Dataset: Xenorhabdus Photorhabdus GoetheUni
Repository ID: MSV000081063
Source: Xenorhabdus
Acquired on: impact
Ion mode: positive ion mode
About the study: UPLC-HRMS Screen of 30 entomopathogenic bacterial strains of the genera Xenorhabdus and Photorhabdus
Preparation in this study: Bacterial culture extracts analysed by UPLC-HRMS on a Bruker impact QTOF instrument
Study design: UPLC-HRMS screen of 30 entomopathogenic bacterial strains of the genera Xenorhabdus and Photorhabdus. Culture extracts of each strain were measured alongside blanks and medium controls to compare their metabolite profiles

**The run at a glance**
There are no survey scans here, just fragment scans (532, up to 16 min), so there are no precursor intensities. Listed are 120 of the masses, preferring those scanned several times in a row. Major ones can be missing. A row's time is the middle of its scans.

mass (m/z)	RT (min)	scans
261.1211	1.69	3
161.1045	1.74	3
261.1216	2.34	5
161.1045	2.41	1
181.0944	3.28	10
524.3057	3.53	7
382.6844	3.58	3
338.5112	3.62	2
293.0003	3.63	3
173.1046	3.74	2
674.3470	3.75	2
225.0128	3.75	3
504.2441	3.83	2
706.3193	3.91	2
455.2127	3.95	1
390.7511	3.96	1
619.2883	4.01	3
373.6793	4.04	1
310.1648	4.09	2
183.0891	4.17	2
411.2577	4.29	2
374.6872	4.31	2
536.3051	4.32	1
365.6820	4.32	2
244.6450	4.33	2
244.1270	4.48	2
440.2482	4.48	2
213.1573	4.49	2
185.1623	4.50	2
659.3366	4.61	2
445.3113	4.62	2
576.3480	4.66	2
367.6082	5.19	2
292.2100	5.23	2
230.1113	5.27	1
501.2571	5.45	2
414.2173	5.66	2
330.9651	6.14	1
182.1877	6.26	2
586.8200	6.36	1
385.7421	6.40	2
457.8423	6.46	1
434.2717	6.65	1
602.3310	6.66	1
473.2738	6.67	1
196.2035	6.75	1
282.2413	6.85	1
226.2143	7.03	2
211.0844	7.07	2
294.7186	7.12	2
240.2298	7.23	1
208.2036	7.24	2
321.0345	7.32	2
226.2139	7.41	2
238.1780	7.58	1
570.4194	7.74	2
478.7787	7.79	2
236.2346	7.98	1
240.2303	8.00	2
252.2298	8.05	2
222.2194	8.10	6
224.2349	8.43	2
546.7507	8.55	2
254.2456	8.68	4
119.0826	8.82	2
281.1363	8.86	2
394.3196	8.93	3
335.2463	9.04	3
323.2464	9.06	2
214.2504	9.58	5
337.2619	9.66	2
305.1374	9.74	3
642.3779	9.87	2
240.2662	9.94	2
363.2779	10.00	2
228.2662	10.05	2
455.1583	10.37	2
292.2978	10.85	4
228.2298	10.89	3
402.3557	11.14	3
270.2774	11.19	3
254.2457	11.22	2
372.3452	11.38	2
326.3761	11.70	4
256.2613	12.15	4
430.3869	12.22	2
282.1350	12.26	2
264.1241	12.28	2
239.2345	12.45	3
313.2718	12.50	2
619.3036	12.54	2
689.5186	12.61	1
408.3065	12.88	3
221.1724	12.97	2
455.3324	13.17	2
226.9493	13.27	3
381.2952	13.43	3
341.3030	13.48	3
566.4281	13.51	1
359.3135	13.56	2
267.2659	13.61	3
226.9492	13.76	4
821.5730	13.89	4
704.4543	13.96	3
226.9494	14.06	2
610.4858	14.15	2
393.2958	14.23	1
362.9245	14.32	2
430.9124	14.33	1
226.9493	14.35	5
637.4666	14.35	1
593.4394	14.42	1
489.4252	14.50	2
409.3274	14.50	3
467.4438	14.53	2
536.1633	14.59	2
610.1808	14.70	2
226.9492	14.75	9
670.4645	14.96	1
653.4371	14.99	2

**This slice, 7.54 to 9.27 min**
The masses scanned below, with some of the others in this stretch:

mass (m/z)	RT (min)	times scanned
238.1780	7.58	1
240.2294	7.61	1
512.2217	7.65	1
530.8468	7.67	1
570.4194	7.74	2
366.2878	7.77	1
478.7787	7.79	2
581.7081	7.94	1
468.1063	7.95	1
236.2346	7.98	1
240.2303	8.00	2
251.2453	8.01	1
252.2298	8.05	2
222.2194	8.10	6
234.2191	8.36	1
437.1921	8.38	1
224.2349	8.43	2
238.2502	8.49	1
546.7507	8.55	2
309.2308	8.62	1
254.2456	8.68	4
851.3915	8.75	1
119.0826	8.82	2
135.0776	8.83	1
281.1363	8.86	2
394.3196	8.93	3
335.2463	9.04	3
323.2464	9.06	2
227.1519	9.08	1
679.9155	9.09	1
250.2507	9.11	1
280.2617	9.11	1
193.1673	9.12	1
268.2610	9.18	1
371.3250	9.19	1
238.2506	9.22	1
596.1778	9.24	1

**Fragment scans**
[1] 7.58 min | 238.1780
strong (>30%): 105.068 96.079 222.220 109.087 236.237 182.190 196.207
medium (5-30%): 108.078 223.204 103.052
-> No formula scored well. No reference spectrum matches.

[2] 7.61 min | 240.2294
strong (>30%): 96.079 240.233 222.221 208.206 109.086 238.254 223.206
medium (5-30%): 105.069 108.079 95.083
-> Best ion formula, uncertain: C15H30NO+.
Peak formulas, by exact mass: 240.233 precursor; 223.206 C15H27O+ loss of NH3; 222.221 C15H28N+ loss of H2O; 208.206 C14H26N+ loss of CH4O; 108.079 C7H10N+; 105.069 C8H9+; 96.079 C6H10N+; 95.083 C7H11+

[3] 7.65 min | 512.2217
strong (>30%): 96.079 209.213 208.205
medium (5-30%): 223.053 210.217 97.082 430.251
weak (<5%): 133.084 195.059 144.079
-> Ranked ion formulas (unconfirmed): C24H38N3O5S2+, score 0.13. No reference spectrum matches.

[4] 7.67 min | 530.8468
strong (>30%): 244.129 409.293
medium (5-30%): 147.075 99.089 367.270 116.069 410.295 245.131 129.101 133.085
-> Small ions: 116.069 C5H10NO2+, 99.089 C5H11N2+. No formula scored well. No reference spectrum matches.

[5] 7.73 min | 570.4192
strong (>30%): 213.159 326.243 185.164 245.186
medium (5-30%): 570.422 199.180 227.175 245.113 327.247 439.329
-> C29H56N5O6+; most likely C29H55N5O6 as [M+H]+. No structure assigned.
Peak formulas, by exact mass: 570.422 precursor; 326.243 C17H32N3O3+; 213.159 C11H21N2O2+; 199.180 C11H23N2O+; 185.164 C10H21N2O+

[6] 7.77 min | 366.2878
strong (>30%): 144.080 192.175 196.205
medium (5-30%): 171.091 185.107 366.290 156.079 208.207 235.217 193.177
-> Ranked ion formulas (unconfirmed): C24H36N3+, score 0.18. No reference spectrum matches.

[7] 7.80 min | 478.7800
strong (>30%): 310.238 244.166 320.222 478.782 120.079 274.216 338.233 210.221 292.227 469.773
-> No formula scored well. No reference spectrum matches.

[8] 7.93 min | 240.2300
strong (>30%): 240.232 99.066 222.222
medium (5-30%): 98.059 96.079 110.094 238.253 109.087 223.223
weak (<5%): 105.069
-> Best ion formula, uncertain: C15H30NO+. A better scan would help confirm this.
Peak formulas, by exact mass: 240.232 precursor; 222.222 C15H28N+ loss of H2O; 110.094 C7H12N+; 105.069 C8H9+; 98.059 C5H8NO+; 96.079 C6H10N+

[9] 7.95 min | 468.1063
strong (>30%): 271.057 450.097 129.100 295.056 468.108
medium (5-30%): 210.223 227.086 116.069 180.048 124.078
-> Neutral losses: H2O to 450.097. Small ions: 116.069 C5H10NO2+. Ranked ion formulas (unconfirmed): C15H22N3O14+, score 0.39. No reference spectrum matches.

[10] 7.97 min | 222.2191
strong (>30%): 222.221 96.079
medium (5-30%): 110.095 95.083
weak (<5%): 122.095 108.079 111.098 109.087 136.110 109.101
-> Best ion formula, uncertain: C15H28N+. A better scan would help confirm this.
Peak formulas, by exact mass: 222.221 precursor; 136.110 C9H14N+ loss of C6H14; 122.095 C8H12N+; 110.095 C7H12N+; 109.101 C8H13+; 108.079 C7H10N+; 96.079 C6H10N+; 95.083 C7H11+

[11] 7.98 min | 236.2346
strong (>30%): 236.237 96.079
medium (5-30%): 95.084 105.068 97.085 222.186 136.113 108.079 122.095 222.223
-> C16H30N+; most likely C16H29N as [M+H]+. No structure assigned. A better scan would help confirm this.
Peak formulas, by exact mass: 236.237 precursor; 122.095 C8H12N+; 108.079 C7H10N+; 105.068 C8H9+; 96.079 C6H10N+; 95.084 C7H11+

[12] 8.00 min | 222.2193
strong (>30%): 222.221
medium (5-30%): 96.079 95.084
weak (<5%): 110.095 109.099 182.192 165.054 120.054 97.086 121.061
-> Best ion formula, uncertain: C15H28N+.
Peak formulas, by exact mass: 222.221 precursor; 110.095 C7H12N+; 109.099 C8H13+; 96.079 C6H10N+; 95.084 C7H11+

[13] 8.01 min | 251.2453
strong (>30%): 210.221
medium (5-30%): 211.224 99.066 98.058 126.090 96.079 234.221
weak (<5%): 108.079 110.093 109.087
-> Ranked ion formulas (unconfirmed): C16H31N2+, score 0.78. Top candidate: [M+H]+ of C16H30N2. If C16H31N2+: peaks explained: 234.221 C16H28N+, 210.221 C14H28N+, 108.079 C7H10N+, 96.079 C6H10N+. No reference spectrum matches.

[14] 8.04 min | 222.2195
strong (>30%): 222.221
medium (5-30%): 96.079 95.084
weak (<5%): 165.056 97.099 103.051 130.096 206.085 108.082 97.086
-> Best ion formula, uncertain: C15H28N+.
Peak formulas, by exact mass: 222.221 precursor; 97.099 C7H13+; 96.079 C6H10N+; 95.084 C7H11+

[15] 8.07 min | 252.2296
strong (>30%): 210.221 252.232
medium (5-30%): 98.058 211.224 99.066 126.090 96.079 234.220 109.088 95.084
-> Best ion formula, uncertain: C16H30NO+.
Peak formulas, by exact mass: 252.232 precursor; 234.220 C16H28N+ loss of H2O; 210.221 C14H28N+ loss of C2H2O; 126.090 C7H12NO+; 98.058 C5H8NO+; 96.079 C6H10N+; 95.084 C7H11+

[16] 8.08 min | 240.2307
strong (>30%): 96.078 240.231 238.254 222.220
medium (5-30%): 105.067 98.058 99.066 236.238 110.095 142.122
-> Ion formula C15H30NO+; adduct and structure open. A better scan would help confirm this.
Peak formulas, by exact mass: 240.231 precursor; 222.220 C15H28N+ loss of H2O; 142.122 C8H16NO+ loss of C7H14; 110.095 C7H12N+; 105.067 C8H9+; 98.058 C5H8NO+; 96.078 C6H10N+

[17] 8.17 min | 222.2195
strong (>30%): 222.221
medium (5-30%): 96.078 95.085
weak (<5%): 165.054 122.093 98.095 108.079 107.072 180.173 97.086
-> Best ion formula, uncertain: C15H28N+.

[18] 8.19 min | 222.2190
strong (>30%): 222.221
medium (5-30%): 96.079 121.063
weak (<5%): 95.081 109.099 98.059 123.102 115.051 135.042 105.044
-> No formula scored well. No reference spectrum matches.

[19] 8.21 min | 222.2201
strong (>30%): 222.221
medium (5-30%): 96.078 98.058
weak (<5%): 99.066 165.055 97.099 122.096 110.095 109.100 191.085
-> Best ion formula, uncertain: C15H28N+.

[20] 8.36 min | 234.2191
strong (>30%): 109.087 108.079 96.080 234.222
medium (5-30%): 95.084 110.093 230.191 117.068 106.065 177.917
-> Best ion formula, uncertain: C16H28N+. A better scan would help confirm this.
Peak formulas, by exact mass: 234.222 precursor; 117.068 C9H9+; 108.079 C7H10N+; 106.065 C7H8N+; 96.080 C6H10N+; 95.084 C7H11+

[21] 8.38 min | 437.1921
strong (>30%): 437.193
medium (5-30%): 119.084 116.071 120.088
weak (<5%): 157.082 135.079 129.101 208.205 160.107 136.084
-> Small ions: 116.071 C5H10NO2+. No formula scored well. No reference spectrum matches.

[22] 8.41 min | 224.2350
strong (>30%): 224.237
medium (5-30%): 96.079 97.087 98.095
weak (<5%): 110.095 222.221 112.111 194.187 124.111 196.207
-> Ranked ion formulas (unconfirmed): C15H30N+, score 0.72. Top candidate: [M+H]+ of C15H29N. If C15H30N+: assigned ions: 194.187 C13H24N+, 112.111 C7H14N+, 110.095 C7H12N+, 98.095 C6H12N+, 96.079 C6H10N+. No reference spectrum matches.

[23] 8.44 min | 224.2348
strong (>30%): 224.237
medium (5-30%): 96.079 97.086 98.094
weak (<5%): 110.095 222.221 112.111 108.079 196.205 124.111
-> Ranked ion formulas (unconfirmed): C15H30N+, score 0.71. If C15H30N+: assigned ions: 196.205 C13H26N+, 124.111 C8H14N+, 112.111 C7H14N+, 110.095 C7H12N+, 98.094 C6H12N+, 96.079 C6H10N+. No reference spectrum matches.

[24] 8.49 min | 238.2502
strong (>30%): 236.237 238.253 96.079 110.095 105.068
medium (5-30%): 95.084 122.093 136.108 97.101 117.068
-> Ranked ion formulas (unconfirmed): C16H32N+, score 0.53. If C16H32N+: assigned product ions: 110.095 C7H12N+, 97.101 C7H13+, 96.079 C6H10N+, 95.084 C7H11+. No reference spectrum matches.

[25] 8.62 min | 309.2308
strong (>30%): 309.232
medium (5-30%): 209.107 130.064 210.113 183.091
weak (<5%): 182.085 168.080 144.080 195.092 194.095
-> C21H29N2+; most likely C21H28N2 as [M+H]+. No structure assigned.
Peak formulas, by exact mass: 309.232 precursor; 209.107 C14H13N2+; 195.092 C13H11N2+; 194.095 C14H12N+; 183.091 C12H11N2+; 168.080 C12H10N+; 144.080 C10H10N+; 130.064 C9H8N+

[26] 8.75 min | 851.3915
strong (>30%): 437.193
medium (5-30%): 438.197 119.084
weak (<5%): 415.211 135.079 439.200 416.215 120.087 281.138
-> Best ion formula, uncertain: C48H60NaO12+.
Peak formulas, by exact mass: 135.079 C9H11O+; 119.084 C9H11+

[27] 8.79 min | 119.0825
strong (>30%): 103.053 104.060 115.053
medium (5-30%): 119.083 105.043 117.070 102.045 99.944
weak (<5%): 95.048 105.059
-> Best ion formula, uncertain: C9H11+.
Peak formulas, by exact mass: 119.083 precursor; 103.053 C8H7+ loss of CH4

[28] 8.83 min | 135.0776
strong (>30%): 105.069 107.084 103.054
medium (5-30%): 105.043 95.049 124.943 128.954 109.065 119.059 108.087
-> Best ion formula, uncertain: C9H11O+.
Peak formulas, by exact mass: 109.065 C7H9O+ loss of C2H2; 107.084 C8H11+ loss of CO; 105.069 C8H9+ loss of CH2O; 103.054 C8H7+ loss of CH4O; 95.049 C6H7O+ loss of C3H4

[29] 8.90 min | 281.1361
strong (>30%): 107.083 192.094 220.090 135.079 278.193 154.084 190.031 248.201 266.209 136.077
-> Ion formula C15H21O5+; adduct and structure open. A better scan would help confirm this. Much of the strong signal is not assigned to this ion.

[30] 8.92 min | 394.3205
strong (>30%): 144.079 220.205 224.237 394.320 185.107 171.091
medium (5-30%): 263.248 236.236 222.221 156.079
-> Ranked ion formulas (unconfirmed): C26H40N3+, score 0.22. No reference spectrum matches.

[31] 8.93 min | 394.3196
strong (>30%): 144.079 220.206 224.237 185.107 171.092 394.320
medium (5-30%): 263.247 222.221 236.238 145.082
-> Ranked ion formulas (unconfirmed): C26H40N3+, score 0.19. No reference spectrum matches.

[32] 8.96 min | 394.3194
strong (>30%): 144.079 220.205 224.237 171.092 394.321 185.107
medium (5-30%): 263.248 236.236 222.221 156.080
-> Ranked ion formulas (unconfirmed): C26H40N3+, score 0.23. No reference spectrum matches.

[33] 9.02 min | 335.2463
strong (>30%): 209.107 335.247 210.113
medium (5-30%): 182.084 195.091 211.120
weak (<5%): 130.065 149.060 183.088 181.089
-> Best ion formula, uncertain: C23H31N2+.
Peak formulas, by exact mass: 335.247 precursor; 211.120 C14H15N2+; 209.107 C14H13N2+; 195.091 C13H11N2+

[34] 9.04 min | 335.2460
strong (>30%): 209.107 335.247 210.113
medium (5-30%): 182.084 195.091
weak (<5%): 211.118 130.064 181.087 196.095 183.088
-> Best ion formula, uncertain: C23H31N2+.
Peak formulas, by exact mass: 335.247 precursor; 209.107 C14H13N2+; 195.091 C13H11N2+

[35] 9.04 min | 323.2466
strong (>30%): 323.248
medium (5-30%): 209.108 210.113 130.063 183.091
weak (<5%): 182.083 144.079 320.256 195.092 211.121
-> C22H31N2+; most likely C22H30N2 as [M+H]+. No structure assigned.
Peak formulas, by exact mass: 323.248 precursor; 211.121 C14H15N2+; 209.108 C14H13N2+; 195.092 C13H11N2+; 183.091 C12H11N2+; 144.079 C10H10N+; 130.063 C9H8N+

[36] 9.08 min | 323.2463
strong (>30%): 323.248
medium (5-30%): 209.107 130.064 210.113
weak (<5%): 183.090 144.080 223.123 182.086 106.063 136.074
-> Best ion formula, uncertain: C22H31N2+.
Peak formulas, by exact mass: 323.248 precursor; 223.123 C15H15N2+; 209.107 C14H13N2+; 183.090 C12H11N2+; 144.080 C10H10N+; 130.064 C9H8N+; 106.063 C7H8N+

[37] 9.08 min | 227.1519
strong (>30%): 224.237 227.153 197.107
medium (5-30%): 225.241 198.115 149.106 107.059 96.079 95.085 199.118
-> Ion formula C15H19N2+; adduct and structure open. A better scan would help confirm this. Much of the strong signal is not assigned to this ion.

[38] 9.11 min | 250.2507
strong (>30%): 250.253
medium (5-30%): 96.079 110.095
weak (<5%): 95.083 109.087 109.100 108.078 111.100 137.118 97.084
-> Ion formula C17H32N+; adduct and structure open.
Peak formulas, by exact mass: 250.253 precursor; 110.095 C7H12N+; 109.100 C8H13+; 108.078 C7H10N+; 96.079 C6H10N+; 95.083 C7H11+

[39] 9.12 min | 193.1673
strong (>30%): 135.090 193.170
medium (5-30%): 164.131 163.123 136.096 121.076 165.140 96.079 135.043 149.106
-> C12H21N2+; most likely C12H20N2 as [M+H]+. No structure assigned.
Possible structures for C12H20N2 [M+H]+ (probability): 0.04 2,3,5-Trimethyl-6-(2-methylbutyl)pyrazine, CCC(C)Cc1nc(C)c(C)nc1C; 0.04 Pyrazine, trimethyl(3-methylbutyl)-, Cc1nc(C)c(CCC(C)C)nc1C; 0.03 2,3,5,6-tetraethylpyrazine, CCc1nc(CC)c(CC)nc1CC; 0.89 none of these
Peak formulas, by exact mass: 193.170 precursor; 163.123 C10H15N2+ loss of C2H6; 149.106 C9H13N2+ loss of C3H8; 135.090 C8H11N2+ loss of C4H10; 121.076 C7H9N2+ loss of C5H12; 96.079 C6H10N+ loss of C6H11N

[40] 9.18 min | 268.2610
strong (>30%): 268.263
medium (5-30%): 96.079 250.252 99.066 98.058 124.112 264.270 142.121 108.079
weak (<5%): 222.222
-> Best ion formula, uncertain: C17H34NO+.
Peak formulas, by exact mass: 268.263 precursor; 250.252 C17H32N+ loss of H2O; 222.222 C15H28N+ loss of C2H6O; 142.121 C8H16NO+; 124.112 C8H14N+; 108.079 C7H10N+; 98.058 C5H8NO+; 96.079 C6H10N+

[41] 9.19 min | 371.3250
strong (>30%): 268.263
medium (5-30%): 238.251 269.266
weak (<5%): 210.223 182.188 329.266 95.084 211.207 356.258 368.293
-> Ion formula C21H43N2O3+; adduct and structure open.
Peak formulas, by exact mass: 268.263 C17H34NO+; 238.251 C16H32N+

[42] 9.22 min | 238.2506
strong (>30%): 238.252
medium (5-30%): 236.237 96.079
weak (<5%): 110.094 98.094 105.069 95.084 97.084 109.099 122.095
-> Best ion formula, uncertain: C16H32N+. A better scan would help confirm this.
Peak formulas, by exact mass: 238.252 precursor; 110.094 C7H12N+; 109.099 C8H13+; 98.094 C6H12N+; 96.079 C6H10N+; 95.084 C7H11+

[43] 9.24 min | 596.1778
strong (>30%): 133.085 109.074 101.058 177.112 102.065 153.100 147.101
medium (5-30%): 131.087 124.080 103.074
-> No formula scored well. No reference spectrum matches.

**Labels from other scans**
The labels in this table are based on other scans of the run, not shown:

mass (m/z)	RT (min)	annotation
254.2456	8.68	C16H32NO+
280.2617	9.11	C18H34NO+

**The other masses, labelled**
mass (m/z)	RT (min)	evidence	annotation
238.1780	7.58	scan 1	not assigned
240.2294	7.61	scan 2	tentatively C15H30NO+
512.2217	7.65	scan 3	not assigned
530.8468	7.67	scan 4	not assigned
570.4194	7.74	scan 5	probably C29H55N5O6 [M+H]+
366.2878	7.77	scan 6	not assigned
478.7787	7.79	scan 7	not assigned
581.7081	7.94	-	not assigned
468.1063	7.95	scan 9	not assigned
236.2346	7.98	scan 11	probably C16H29N [M+H]+
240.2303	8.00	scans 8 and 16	tentatively C15H30NO+
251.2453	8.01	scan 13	not assigned
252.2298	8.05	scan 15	tentatively C16H30NO+
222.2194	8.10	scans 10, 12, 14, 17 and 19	tentatively C15H28N+
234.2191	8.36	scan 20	tentatively C16H28N+
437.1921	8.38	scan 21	not assigned
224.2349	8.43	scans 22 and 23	not assigned
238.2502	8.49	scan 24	not assigned
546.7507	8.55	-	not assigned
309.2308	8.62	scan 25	probably C21H28N2 [M+H]+
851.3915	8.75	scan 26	tentatively C48H60NaO12+
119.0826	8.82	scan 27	tentatively C9H11+
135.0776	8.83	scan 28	tentatively C9H11O+
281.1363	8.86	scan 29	probably C15H21O5+ (the spectrum may be mixed)
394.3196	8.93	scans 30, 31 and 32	not assigned
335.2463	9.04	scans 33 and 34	tentatively C23H31N2+
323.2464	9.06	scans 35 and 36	probably C22H30N2 [M+H]+
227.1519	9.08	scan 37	probably C15H19N2+ (the spectrum may be mixed)
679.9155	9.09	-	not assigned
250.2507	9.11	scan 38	C17H32N+
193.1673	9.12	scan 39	probably C12H20N2 [M+H]+
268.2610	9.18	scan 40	tentatively C17H34NO+
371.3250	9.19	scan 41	C21H43N2O3+
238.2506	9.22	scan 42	tentatively C16H32N+
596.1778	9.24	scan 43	not assigned